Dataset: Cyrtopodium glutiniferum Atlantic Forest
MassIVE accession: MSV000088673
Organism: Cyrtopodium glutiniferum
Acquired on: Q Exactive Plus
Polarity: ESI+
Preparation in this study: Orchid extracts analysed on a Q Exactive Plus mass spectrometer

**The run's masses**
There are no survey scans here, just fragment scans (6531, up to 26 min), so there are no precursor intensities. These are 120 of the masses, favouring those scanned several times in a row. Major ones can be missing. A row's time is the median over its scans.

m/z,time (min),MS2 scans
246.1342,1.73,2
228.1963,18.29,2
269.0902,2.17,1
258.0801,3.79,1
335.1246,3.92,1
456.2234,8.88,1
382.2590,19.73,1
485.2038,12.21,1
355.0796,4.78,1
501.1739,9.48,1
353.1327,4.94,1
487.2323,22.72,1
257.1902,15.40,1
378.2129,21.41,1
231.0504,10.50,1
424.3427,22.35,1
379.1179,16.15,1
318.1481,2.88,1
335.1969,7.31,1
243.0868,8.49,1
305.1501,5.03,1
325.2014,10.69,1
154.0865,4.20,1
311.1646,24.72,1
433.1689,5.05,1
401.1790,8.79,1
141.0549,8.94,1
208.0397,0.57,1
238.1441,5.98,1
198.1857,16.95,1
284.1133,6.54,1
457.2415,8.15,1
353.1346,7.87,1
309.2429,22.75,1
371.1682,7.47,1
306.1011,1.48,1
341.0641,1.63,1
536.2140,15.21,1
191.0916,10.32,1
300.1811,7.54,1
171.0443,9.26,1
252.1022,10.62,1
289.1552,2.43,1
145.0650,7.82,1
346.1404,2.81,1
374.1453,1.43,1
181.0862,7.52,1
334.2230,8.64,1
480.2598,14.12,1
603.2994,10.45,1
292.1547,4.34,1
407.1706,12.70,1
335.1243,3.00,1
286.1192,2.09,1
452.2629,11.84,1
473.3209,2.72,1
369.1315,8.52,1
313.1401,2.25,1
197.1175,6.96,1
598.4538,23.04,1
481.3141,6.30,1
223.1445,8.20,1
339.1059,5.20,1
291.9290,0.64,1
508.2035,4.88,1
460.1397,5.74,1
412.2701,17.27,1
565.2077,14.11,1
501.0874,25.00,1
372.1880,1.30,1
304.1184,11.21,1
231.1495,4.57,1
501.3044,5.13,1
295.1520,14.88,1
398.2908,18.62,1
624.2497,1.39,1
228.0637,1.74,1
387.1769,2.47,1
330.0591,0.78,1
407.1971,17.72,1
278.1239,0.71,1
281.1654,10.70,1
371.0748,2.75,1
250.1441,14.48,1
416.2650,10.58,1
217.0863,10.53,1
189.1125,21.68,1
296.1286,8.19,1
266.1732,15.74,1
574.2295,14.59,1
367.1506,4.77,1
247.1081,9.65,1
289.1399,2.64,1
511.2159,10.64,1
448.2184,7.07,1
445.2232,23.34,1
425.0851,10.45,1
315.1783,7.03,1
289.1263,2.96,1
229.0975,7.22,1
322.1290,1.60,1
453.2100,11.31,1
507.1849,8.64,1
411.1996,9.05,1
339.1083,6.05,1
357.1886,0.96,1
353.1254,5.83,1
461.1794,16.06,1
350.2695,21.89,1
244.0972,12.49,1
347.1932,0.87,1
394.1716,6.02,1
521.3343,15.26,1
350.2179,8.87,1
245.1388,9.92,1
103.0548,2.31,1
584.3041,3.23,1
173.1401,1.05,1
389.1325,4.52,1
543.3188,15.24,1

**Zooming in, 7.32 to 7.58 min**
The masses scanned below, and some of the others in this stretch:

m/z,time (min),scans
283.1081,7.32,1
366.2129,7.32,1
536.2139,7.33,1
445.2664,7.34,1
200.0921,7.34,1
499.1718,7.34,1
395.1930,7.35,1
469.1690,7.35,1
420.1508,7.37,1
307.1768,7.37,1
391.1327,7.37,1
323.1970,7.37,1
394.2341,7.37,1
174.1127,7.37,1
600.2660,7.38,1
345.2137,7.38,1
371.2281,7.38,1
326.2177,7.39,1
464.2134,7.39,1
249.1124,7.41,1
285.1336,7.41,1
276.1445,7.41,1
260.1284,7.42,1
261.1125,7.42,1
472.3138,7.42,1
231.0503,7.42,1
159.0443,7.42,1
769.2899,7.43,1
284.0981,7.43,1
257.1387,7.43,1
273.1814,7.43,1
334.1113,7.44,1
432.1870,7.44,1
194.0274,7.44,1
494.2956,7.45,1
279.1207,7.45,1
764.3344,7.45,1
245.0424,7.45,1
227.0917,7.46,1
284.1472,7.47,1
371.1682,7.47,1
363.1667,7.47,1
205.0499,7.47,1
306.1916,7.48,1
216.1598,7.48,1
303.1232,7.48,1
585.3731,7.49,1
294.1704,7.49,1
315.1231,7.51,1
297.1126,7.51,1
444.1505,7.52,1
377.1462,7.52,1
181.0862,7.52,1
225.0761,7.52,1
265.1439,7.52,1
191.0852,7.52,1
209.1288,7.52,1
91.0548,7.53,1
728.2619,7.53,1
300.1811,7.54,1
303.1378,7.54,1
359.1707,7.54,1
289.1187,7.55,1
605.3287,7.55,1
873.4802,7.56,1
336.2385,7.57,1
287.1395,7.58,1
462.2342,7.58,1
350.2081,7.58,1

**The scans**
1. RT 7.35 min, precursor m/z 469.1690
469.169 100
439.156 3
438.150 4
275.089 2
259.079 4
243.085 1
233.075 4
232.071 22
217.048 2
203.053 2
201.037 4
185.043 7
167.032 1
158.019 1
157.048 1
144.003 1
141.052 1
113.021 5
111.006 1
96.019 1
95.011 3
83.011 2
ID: Tentatively COc1cc(C=CCO)cc(OC)c1OC(CO)COC1OC(CO)C(O)C(O)C1O or a related isomer (C20H30O11, [M+Na]+).
Assigned peaks: 83.011 = C2H4NaO2+ | 95.011 = C3H4NaO2+ | 113.021 = C3H6NaO3+ | 157.048 = C5H10NaO4+ | 185.043 = C6H10NaO5+ | 201.037 = C6H10NaO6+ | 203.053 = C6H12NaO6+ | 217.048 = C10H10NaO4+ | 232.071 = C11H13NaO4+• | 469.169 = C20H30NaO11+ precursor

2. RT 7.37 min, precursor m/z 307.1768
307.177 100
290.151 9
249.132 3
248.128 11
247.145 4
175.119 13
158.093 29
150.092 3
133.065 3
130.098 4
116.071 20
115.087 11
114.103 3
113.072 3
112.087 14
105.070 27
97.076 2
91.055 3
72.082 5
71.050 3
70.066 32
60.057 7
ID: Ion C15H23N4O3+, likely [M+H]+ of C15H22N4O3; structure open.
Assigned peaks: 70.066 = C4H8N+ | 71.050 = C4H7O+ | 72.082 = C4H10N+ | 91.055 = C7H7+ | 97.076 = C5H9N2+ | 105.070 = C8H9+ | 112.087 = C5H10N3+ | 113.072 = C5H9N2O+ | 114.103 = C5H12N3+ | 115.087 = C5H11N2O+ | 116.071 = C5H10NO2+ | 130.098 = C5H12N3O+ | 133.065 = C9H9O+ | 150.092 = C9H12NO+ | 158.093 = C6H12N3O2+ | 175.119 = C6H15N4O2+ | 247.145 = C14H19N2O2+ (CH4N2O lost) | 248.128 = C12H16N4O2+• | 290.151 = C15H20N3O3+ (NH3 lost) | 307.177 = C15H23N4O3+ precursor

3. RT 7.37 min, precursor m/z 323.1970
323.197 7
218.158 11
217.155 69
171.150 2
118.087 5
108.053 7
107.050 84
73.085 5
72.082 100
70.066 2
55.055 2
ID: Ion C17H27N2O4+, likely [M+H]+ of C17H26N2O4; structure open. Class: Carboxylic acids and derivatives.
Assigned peaks: 72.082 = C4H10N+ | 107.050 = C7H7O+ | 118.087 = C5H12NO2+ | 217.155 = C10H21N2O3+ | 323.197 = C17H27N2O4+ precursor

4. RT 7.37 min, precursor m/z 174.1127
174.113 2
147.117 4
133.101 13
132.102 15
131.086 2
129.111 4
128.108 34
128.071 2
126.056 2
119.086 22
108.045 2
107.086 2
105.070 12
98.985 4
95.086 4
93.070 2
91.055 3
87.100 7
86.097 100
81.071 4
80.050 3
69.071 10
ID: Formula C8H15NO3, ion [M+H]+. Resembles N-acetyl-l-leucine (CC(=O)NC(CC(C)C)C(=O)O) but not peak for peak; possibly an isomer. The spectrum does not separate it from N-Acetyl-D-allo-isoleucine (CCC(C)C(N=C(C)O)C(=O)O).
Assigned peaks: 86.097 = C5H12N+ (C3H4O3 lost) | 128.108 = C7H14NO+ (CH2O2 lost) | 132.102 = C6H14NO2+ (C2H2O lost) | 174.113 = C8H16NO3+ precursor

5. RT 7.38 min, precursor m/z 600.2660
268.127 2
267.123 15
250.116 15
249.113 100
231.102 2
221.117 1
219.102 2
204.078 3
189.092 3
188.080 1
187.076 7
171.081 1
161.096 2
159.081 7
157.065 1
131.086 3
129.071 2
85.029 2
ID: Level 2: Lyoniresinol 9'-glucoside | C28H38O13 | [M+NH4]+ | C(O)C1OC(OCC2C(CO)Cc3cc(OC)c(O)c(OC)c3C2c2cc(OC)c(O)c(OC)c2)C(O)C(O)C1O The isomer COc1cc(C2c3cc(OC)c(OC4OC(CO)C(O)C(O)C4O)c(OC)c3CC(CO)C2CO)cc(OC)c1O fits about as well.
Assigned peaks: 129.071 = C10H9+ | 131.086 = C10H11+ | 159.081 = C11H11O+ | 161.096 = C11H13O+ | 171.081 = C12H11O+ | 187.076 = C12H11O2+ | 189.092 = C12H13O2+ | 219.102 = C13H15O3+ | 231.102 = C14H15O3+ | 249.113 = C14H17O4+ | 267.123 = C14H19O5+

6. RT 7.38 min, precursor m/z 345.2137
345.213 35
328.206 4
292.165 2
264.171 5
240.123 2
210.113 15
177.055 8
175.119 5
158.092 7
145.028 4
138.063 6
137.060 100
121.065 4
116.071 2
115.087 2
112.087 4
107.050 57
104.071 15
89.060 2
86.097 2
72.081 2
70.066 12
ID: Ion C15H29N4O5+, likely [M+H]+ of C15H28N4O5; structure open.
Assigned peaks: 70.066 = C4H8N+ | 104.071 = C4H10NO2+ | 107.050 = C7H7O+ | 112.087 = C5H10N3+ | 137.060 = C8H9O2+ | 158.092 = C6H12N3O2+ | 175.119 = C6H15N4O2+ | 177.055 = C10H9O3+ | 210.113 = C11H16NO3+ | 345.213 = C15H29N4O5+ precursor
Possible structures for C15H28N4O5 [M+H]+ (probability): N=C(N)NCCCC(NC(=O)CCCCCCCC(=O)O)C(=O)O (in silico): 0.21 | other: 0.79

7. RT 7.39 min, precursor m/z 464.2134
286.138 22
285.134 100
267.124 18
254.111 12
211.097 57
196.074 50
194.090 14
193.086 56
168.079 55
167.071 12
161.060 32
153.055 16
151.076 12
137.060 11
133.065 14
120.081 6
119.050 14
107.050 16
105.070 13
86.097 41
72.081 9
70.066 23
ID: Elutes with scan 1, and the two masses fit one molecule, C20H30O11, as [M+Na]+ there and [M+NH4]+ here. So this ion is probably C20H34NO11+.
Assigned peaks: 105.070 = C8H9+ | 107.050 = C7H7O+ | 119.050 = C8H7O+ | 133.065 = C9H9O+ | 137.060 = C8H9O2+ | 151.076 = C9H11O2+ | 153.055 = C8H9O3+ | 161.060 = C10H9O2+ | 167.071 = C9H11O3+ | 168.079 = C9H12O3+• | 193.086 = C11H13O3+ | 196.074 = C10H12O4+• | 211.097 = C11H15O4+ | 267.124 = C14H19O5+ | 285.134 = C14H21O6+

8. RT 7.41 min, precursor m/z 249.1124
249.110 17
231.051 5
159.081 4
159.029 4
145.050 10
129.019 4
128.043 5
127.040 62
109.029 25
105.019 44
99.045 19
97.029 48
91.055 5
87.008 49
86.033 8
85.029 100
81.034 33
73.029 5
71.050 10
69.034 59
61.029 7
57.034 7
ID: By mass alone: 145.050 C6H9O4+, 127.040 C6H7O3+, 109.029 C6H5O2+, 105.019 C3H5O4+, 99.045 C5H7O2+, 97.029 C5H5O2+, 87.008 C3H3O3+, 85.029 C4H5O2+, 81.034 C5H5O+, 73.029 C3H5O2+. No confident formula. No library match.

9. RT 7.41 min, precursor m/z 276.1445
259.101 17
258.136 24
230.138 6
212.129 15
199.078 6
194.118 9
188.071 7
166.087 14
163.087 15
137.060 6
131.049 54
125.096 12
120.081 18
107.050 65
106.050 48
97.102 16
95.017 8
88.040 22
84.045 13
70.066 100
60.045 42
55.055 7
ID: Ion C12H22NO6+, likely [M+H]+ of C12H21NO6; structure open.
Assigned peaks: 55.055 = C4H7+ | 60.045 = C2H6NO+ | 70.066 = C4H8N+ | 84.045 = C4H6NO+ | 88.040 = C3H6NO2+ | 97.102 = C7H13+ | 106.050 = C3H8NO3+ | 107.050 = C7H7O+ | 120.081 = C8H10N+ | 125.096 = C8H13O+ | 131.049 = C9H7O+ | 137.060 = C8H9O2+ | 166.087 = C9H12NO2+ | 188.071 = C11H10NO2+ | 194.118 = C11H16NO2+ | 212.129 = C11H18NO3+ (CH2O2 + H2O lost)
Possible structures for C12H21NO6 [M+H]+ (probability): O=C(O)CCCCCCCC(=O)NC(CO)C(=O)O (in silico): 0.12 | other: 0.88

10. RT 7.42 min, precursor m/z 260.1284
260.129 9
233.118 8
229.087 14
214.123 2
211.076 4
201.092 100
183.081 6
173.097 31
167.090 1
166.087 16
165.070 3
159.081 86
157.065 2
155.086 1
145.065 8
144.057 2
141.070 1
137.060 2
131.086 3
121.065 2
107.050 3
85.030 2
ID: Ion formula C15H18NO3+; adduct and structure open.
Assigned peaks: 145.065 = C10H9O+ | 159.081 = C11H11O+ | 166.087 = C9H12NO2+ (C6H6O lost) | 173.097 = C12H13O+ (C3H5NO2 lost) | 183.081 = C13H11O+ (C2H7NO2 lost) | 201.092 = C13H13O2+ (C2H5NO lost) | 211.076 = C14H11O2+ | 229.087 = C14H13O3+ (CH5N lost) | 233.118 = C14H17O3+ (HCN lost) | 260.129 = C15H18NO3+ precursor

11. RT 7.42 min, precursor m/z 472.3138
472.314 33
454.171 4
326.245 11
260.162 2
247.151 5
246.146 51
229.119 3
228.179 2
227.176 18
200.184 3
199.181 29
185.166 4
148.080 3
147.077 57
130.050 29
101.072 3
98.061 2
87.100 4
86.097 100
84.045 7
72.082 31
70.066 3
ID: Ion C22H42N5O6+, likely [M+H]+ of C22H41N5O6; structure open.
Assigned peaks: 72.082 = C4H10N+ | 84.045 = C4H6NO+ | 86.097 = C5H12N+ | 130.050 = C5H8NO3+ | 147.077 = C5H11N2O3+ | 199.181 = C11H23N2O+ | 227.176 = C12H23N2O2+ | 246.146 = C10H20N3O4+ | 326.245 = C17H32N3O3+ | 472.314 = C22H42N5O6+ precursor

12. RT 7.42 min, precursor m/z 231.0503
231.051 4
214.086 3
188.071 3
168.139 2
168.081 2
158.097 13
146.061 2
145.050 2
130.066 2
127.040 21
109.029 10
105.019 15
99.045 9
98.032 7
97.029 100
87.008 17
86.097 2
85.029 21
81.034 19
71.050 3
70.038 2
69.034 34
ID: Ion formula C9H11O7+; adduct and structure open.
Assigned peaks: 69.034 = C4H5O+ | 81.034 = C5H5O+ | 85.029 = C4H5O2+ | 87.008 = C3H3O3+ | 97.029 = C5H5O2+ | 99.045 = C5H7O2+ | 105.019 = C3H5O4+ | 109.029 = C6H5O2+ | 127.040 = C6H7O3+ | 231.051 = C9H11O7+ precursor
Possible structures (probability): O=C(O)CC(=O)OCC1OC(O)C(O)C(O)C1O as [M+H-2H2O]+: 0.12 | O=C(O)CC(=O)OC1C(O)C(O)OC(CO)C1O as [M+H-2H2O]+: 0.07 | O=C1CC(=O)OC2C(O)C(O)OC(CO1)C2O as [M+H-H2O]+: 0.05 | other: 0.76

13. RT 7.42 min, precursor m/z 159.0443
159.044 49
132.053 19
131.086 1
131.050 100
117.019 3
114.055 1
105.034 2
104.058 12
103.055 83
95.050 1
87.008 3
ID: Ion formula C10H7O2+; adduct and structure open.
Assigned peaks: 103.055 = C8H7+ (C2O2 lost) | 131.050 = C9H7O+ (CO lost) | 159.044 = C10H7O2+ precursor

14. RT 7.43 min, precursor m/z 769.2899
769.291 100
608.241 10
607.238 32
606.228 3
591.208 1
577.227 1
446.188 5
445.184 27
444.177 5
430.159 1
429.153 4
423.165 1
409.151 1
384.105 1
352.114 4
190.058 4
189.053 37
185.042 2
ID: Ion C34H50NaO18+, likely [M+Na]+ of C34H50O18; structure open. Class: Lignan glycosides.
Assigned peaks: 185.042 = C6H10NaO5+ | 189.053 = C9H10NaO3+ | 429.153 = C21H26NaO8+ | 444.177 = C22H29NaO8+• | 445.184 = C22H30NaO8+ | 607.238 = C28H40NaO13+ | 769.291 = C34H50NaO18+ precursor
Possible structures for C34H50O18 [M+Na]+ (probability): COc1cc(CC(CO)C(CO)Cc2cc(OC)c(OC3OC(CO)C(O)C(O)C3O)c(OC)c2)cc(OC)c1OC1OC(CO)C(O)C(O)C1O (in silico): 0.22 | other: 0.78

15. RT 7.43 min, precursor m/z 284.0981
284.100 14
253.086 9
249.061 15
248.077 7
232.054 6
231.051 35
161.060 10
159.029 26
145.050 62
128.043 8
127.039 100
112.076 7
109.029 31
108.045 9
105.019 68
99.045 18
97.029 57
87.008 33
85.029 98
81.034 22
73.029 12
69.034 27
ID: Ion C9H18NO9+, likely [M+NH4]+ of C9H14O9; structure open.
Assigned peaks: 69.034 = C4H5O+ | 73.029 = C3H5O2+ | 81.034 = C5H5O+ | 85.029 = C4H5O2+ | 87.008 = C3H3O3+ | 97.029 = C5H5O2+ | 99.045 = C5H7O2+ | 105.019 = C3H5O4+ | 109.029 = C6H5O2+ | 127.039 = C6H7O3+ | 145.050 = C6H9O4+ | 159.029 = C6H7O5+ | 231.051 = C9H11O7+ (2 H2O + NH3 lost) | 249.061 = C9H13O8+ (H2O + NH3 lost) | 284.100 = C9H18NO9+ precursor
Possible structures for C9H14O9 [M+NH4]+ (probability): O=C(O)CC(=O)OCC1OC(O)C(O)C(O)C1O: 0.33 | other: 0.67

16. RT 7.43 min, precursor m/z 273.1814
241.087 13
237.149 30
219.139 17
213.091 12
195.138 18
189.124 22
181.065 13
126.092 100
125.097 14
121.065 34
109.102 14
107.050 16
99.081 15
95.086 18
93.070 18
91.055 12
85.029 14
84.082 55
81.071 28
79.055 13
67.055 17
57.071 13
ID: Tentative composition C13H25N2O4+.
Assigned peaks: 57.071 = C4H9+ | 67.055 = C5H7+ | 79.055 = C6H7+ | 81.071 = C6H9+ | 84.082 = C5H10N+ | 85.029 = C4H5O2+ | 91.055 = C7H7+ | 93.070 = C7H9+ | 95.086 = C7H11+ | 99.081 = C6H11O+ | 107.050 = C7H7O+ | 109.102 = C8H13+ | 121.065 = C8H9O+ | 125.097 = C8H13O+ | 126.092 = C7H12NO+ | 189.124 = C8H17N2O3+ (C5H8O lost) | 195.138 = C12H19O2+ (CH6N2O2 lost)

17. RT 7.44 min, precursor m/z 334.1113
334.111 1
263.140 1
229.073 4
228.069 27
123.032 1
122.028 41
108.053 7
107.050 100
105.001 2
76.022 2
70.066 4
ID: Ion C17H20NO4S+, likely [M+H]+ of C17H19NO4S; structure open.
Assigned peaks: 70.066 = C4H8N+ | 107.050 = C7H7O+ | 122.028 = C3H8NO2S+ | 228.069 = C10H14NO3S+ | 334.111 = C17H20NO4S+ precursor

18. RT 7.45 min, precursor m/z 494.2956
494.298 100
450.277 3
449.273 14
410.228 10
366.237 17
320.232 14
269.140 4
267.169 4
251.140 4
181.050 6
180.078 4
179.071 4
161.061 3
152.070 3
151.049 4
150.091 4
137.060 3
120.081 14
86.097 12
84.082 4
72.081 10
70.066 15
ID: Appears at about the same time as scan 11, and together they fit one molecule, C22H41N5O6, as [M+H]+ there and [M+Na]+ here. That would make the ion C22H41N5NaO6+.
Assigned peaks: 70.066 = C4H8N+ | 72.081 = C4H10N+ | 84.082 = C5H10N+ | 86.097 = C5H12N+ | 120.081 = C8H10N+ | 137.060 = C8H9O2+ | 150.091 = C9H12NO+ | 151.049 = C5H8N2NaO2+ | 161.061 = C10H9O2+ | 179.071 = C10H11O3+ | 180.078 = C8H10N3O2+ | 251.140 = C13H19N2O3+ | 267.169 = C12H24N2NaO3+ | 269.140 = C14H21O5+ | 320.232 = C16H31N3NaO2+ | 366.237 = C14H32N5O6+ | 410.228 = C18H33N3NaO6+ (C4H8N2 lost) | 494.298 = C22H41N5NaO6+ precursor

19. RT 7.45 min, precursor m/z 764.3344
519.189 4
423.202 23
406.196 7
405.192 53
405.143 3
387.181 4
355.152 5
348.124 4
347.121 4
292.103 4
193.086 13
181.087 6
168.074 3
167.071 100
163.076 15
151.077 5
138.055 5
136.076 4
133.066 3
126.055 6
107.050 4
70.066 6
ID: Elutes with scan 14, and together they fit one molecule, C34H50O18, as [M+Na]+ there and [M+NH4]+ here. That would make the ion C34H54NO18+.
Assigned peaks: 107.050 = C7H7O+ | 151.077 = C9H11O2+ | 163.076 = C10H11O2+ | 167.071 = C9H11O3+ | 181.087 = C10H13O3+ | 193.086 = C11H13O3+ | 347.121 = C11H23O12+ | 405.192 = C22H29O7+ | 423.202 = C22H31O8+

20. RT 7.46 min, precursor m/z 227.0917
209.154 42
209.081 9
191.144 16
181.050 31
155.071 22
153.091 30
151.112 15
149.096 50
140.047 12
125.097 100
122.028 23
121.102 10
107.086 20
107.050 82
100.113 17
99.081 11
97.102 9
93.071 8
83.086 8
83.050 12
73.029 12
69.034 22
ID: Ion C11H15O5+, likely [M+H]+ of C11H14O5; structure open.
Assigned peaks: 69.034 = C4H5O+ | 73.029 = C3H5O2+ | 83.050 = C5H7O+ | 83.086 = C6H11+ | 93.071 = C7H9+ | 97.102 = C7H13+ | 99.081 = C6H11O+ | 107.050 = C7H7O+ | 107.086 = C8H11+ | 121.102 = C9H13+ | 125.097 = C8H13O+ | 140.047 = C7H8O3+• | 149.096 = C10H13O+ (CH2O4 lost) | 153.091 = C9H13O2+ (C2H2O3 lost) | 155.071 = C8H11O3+ (C3H4O2 lost) | 181.050 = C9H9O4+ (C2H6O lost)

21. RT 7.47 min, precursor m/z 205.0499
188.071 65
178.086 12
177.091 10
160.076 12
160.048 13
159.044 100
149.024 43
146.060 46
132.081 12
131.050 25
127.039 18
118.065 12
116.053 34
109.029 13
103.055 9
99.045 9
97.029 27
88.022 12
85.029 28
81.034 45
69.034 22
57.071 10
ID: Ion formula C11H9O4+; adduct and structure open.
Assigned peaks: 69.034 = C4H5O+ | 81.034 = C5H5O+ | 85.029 = C4H5O2+ | 97.029 = C5H5O2+ | 103.055 = C8H7+ | 109.029 = C6H5O2+ (C5H4O2 lost) | 131.050 = C9H7O+ (C2H2O3 lost) | 149.024 = C8H5O3+ (C3H4O lost) | 159.044 = C10H7O2+ (CH2O2 lost)

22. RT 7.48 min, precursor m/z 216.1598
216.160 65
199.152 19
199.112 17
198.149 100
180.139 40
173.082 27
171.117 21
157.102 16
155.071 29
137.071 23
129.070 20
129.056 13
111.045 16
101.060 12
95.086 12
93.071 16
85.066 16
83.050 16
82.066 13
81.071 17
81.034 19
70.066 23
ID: Ion C11H22NO3+, likely [M+H]+ of C11H21NO3; structure open.
Assigned peaks: 70.066 = C4H8N+ | 81.034 = C5H5O+ | 81.071 = C6H9+ | 82.066 = C5H8N+ | 83.050 = C5H7O+ | 85.066 = C5H9O+ | 93.071 = C7H9+ | 95.086 = C7H11+ | 101.060 = C5H9O2+ | 111.045 = C6H7O2+ | 129.056 = C6H9O3+ (C5H13N lost) | 180.139 = C11H18NO+ (2 H2O lost) | 198.149 = C11H20NO2+ (H2O lost) | 216.160 = C11H22NO3+ precursor

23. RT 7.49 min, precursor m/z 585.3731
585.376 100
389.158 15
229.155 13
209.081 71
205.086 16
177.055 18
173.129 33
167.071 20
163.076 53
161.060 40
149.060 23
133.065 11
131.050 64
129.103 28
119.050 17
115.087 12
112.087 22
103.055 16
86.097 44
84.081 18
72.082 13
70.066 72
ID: By mass alone: 173.129 C8H17N2O2+, 129.103 C6H13N2O+, 115.087 C5H11N2O+, 112.087 C5H10N3+, 103.055 C8H7+, 86.097 C5H12N+, 84.081 C5H10N+. No confident formula. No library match.

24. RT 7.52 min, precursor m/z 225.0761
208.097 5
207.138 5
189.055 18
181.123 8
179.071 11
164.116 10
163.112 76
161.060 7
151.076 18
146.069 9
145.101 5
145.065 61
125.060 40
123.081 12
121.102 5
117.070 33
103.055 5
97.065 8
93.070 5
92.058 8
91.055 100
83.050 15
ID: Ion C11H13O5+, likely [M+H]+ of C11H12O5; structure open.
Assigned peaks: 83.050 = C5H7O+ | 91.055 = C7H7+ | 93.070 = C7H9+ | 97.065 = C6H9O+ | 103.055 = C8H7+ | 117.070 = C9H9+ | 123.081 = C8H11O+ | 125.060 = C7H9O2+ | 145.065 = C10H9O+ (CH4O4 lost) | 151.076 = C9H11O2+ (C2H2O3 lost) | 161.060 = C10H9O2+ (CH2O2 + H2O lost) | 179.071 = C10H11O3+ (CH2O2 lost) | 189.055 = C11H9O3+ (2 H2O lost)

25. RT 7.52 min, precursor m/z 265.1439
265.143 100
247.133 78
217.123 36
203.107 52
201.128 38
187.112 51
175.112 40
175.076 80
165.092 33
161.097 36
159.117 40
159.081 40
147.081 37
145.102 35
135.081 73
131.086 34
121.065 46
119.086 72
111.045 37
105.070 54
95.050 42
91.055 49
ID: Ion formula C15H21O4+; adduct and structure open.
Assigned peaks: 91.055 = C7H7+ | 95.050 = C6H7O+ | 105.070 = C8H9+ | 111.045 = C6H7O2+ | 119.086 = C9H11+ | 121.065 = C8H9O+ | 131.086 = C10H11+ | 135.081 = C9H11O+ | 145.102 = C11H13+ | 147.081 = C10H11O+ | 159.081 = C11H11O+ | 159.117 = C12H15+ | 161.097 = C11H13O+ | 165.092 = C10H13O2+ | 175.076 = C11H11O2+ (C4H10O2 lost) | 175.112 = C12H15O+ (C3H6O3 lost) | 187.112 = C13H15O+ (C2H6O3 lost) | 201.128 = C14H17O+ (CH2O2 + H2O lost) | 203.107 = C13H15O2+ (C2H6O2 lost) | 217.123 = C14H17O2+ (CH4O2 lost) | 265.143 = C15H21O4+ precursor

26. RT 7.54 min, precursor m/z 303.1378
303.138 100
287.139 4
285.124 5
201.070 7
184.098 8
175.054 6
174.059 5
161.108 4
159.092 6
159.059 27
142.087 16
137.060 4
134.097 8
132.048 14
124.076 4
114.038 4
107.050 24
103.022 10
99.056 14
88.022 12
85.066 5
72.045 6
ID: Ion C13H23N2O4S+, likely [M+H]+ of C13H22N2O4S; structure open. A better scan would help confirm this.
Assigned peaks: 72.045 = C3H6NO+ | 85.066 = C5H9O+ | 88.022 = C3H6NS+ | 99.056 = C4H7N2O+ | 103.022 = C4H7OS+ | 107.050 = C7H7O+ | 114.038 = C5H8NS+ | 124.076 = C7H10NO+ | 132.048 = C5H10NOS+ | 134.097 = C9H12N+ | 137.060 = C8H9O2+ | 142.087 = C7H12NO2+ | 159.059 = C6H11N2OS+ | 159.092 = C10H11N2+ | 161.108 = C10H13N2+ | 174.059 = C7H12NO2S+ | 175.054 = C6H11N2O2S+ | 184.098 = C9H14NO3+ | 201.070 = C8H13N2O2S+ | 303.138 = C13H23N2O4S+ precursor

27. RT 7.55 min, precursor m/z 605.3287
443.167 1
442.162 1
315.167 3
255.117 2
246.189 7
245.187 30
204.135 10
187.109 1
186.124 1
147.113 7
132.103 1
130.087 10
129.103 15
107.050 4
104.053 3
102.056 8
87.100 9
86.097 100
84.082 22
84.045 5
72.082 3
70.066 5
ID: By mass alone: 130.087 C6H12NO2+, 129.103 C6H13N2O+, 102.056 C4H8NO2+, 86.097 C5H12N+, 84.082 C5H10N+. No confident formula. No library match.

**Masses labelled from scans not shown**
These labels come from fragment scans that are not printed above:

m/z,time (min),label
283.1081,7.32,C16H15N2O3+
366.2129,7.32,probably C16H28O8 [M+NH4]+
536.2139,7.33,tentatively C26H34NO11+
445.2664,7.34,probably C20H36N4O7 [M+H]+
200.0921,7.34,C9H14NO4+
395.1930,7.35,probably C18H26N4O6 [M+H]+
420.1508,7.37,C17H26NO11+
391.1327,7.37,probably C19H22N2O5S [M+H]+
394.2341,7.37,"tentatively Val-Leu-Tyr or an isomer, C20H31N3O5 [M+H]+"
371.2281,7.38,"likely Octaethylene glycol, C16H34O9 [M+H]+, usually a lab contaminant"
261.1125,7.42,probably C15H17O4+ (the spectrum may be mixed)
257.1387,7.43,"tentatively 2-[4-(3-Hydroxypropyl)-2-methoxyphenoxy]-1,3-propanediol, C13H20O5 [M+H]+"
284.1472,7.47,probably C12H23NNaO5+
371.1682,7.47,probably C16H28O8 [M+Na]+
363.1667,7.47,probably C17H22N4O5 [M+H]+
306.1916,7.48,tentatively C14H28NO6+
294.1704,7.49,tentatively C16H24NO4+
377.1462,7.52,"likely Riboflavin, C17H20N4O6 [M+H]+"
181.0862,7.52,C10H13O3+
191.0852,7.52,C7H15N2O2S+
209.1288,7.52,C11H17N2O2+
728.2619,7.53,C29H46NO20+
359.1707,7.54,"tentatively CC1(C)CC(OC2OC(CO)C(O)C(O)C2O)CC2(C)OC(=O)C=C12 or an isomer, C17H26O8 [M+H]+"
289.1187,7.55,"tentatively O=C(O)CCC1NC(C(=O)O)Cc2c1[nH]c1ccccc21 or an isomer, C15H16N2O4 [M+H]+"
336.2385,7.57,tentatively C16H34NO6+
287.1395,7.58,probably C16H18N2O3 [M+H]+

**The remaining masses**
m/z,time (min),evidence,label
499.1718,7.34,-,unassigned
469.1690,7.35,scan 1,"tentatively COc1cc(C=CCO)cc(OC)c1OC(CO)COC1OC(CO)C(O)C(O)C1O or an isomer, C20H30O11 [M+Na]+"
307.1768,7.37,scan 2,probably C15H22N4O3 [M+H]+
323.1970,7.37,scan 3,probably C17H26N2O4 [M+H]+
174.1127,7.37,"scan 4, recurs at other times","tentatively N-acetyl-l-leucine or an isomer, C8H15NO3 [M+H]+ (perhaps background, or a peak's tail)"
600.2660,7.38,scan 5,"putatively Lyoniresinol 9'-glucoside or an isomer, C28H38O13 [M+NH4]+"
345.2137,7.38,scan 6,probably C15H28N4O5 [M+H]+
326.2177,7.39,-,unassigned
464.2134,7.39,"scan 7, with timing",probably [M+NH4]+ of the molecule that gives 469.1690 (C20H30O11)
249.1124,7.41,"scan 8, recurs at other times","unassigned (perhaps background, or a peak's tail)"
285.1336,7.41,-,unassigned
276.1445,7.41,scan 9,probably C12H21NO6 [M+H]+
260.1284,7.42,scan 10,C15H18NO3+
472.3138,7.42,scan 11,probably C22H41N5O6 [M+H]+
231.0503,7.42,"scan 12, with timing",probably [M+H-2H2O]+ of the molecule that gives 284.0981 (C9H14O9)
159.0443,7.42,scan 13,C10H7O2+
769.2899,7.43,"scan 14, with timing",probably [M+Na]+ of the molecule that gives 764.3344 (C34H50O18)
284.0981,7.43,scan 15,probably C9H14O9 [M+NH4]+
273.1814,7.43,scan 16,tentatively C13H25N2O4+
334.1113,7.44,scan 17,probably C17H19NO4S [M+H]+
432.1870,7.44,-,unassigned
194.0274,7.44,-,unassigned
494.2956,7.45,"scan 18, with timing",probably [M+Na]+ of the molecule that gives 472.3138 (C22H41N5O6)
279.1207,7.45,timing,probably [M+Na]+ of the molecule that gives 257.1387 (C13H20O5)
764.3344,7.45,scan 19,probably C34H50O18 [M+NH4]+
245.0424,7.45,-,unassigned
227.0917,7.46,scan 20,probably C11H14O5 [M+H]+
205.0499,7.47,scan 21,C11H9O4+
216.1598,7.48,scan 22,probably C11H21NO3 [M+H]+
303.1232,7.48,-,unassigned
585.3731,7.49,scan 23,unassigned
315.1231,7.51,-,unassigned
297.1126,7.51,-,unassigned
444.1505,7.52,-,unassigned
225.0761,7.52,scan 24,probably C11H12O5 [M+H]+
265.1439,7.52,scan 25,C15H21O4+
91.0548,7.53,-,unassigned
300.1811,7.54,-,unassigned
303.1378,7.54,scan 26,probably C13H22N2O4S [M+H]+
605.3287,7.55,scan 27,unassigned
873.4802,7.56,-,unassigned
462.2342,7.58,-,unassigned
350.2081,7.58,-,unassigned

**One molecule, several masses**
- At 7.35 min, 2 masses probably come from one molecule, tentatively COc1cc(C=CCO)cc(OC)c1OC(CO)COC1OC(CO)C(O)C(O)C1O or an isomer (C20H30O11): 469.1690 [M+Na]+ and 464.2134 [M+NH4]+.
- At 7.42 min, 2 masses probably come from one molecule, C22H41N5O6: 472.3138 [M+H]+ and 494.2956 [M+Na]+.
- At 7.43 min, 2 masses probably come from one molecule, C9H14O9: 284.0981 [M+NH4]+ and 231.0503 [M+H-2H2O]+.
- At 7.43 min, 2 masses probably come from one molecule, tentatively 2-[4-(3-Hydroxypropyl)-2-methoxyphenoxy]-1,3-propanediol (C13H20O5): 257.1387 [M+H]+ and 279.1207 [M+Na]+.
- At 7.45 min, 2 masses probably come from one molecule, C34H50O18: 764.3344 [M+NH4]+ and 769.2899 [M+Na]+.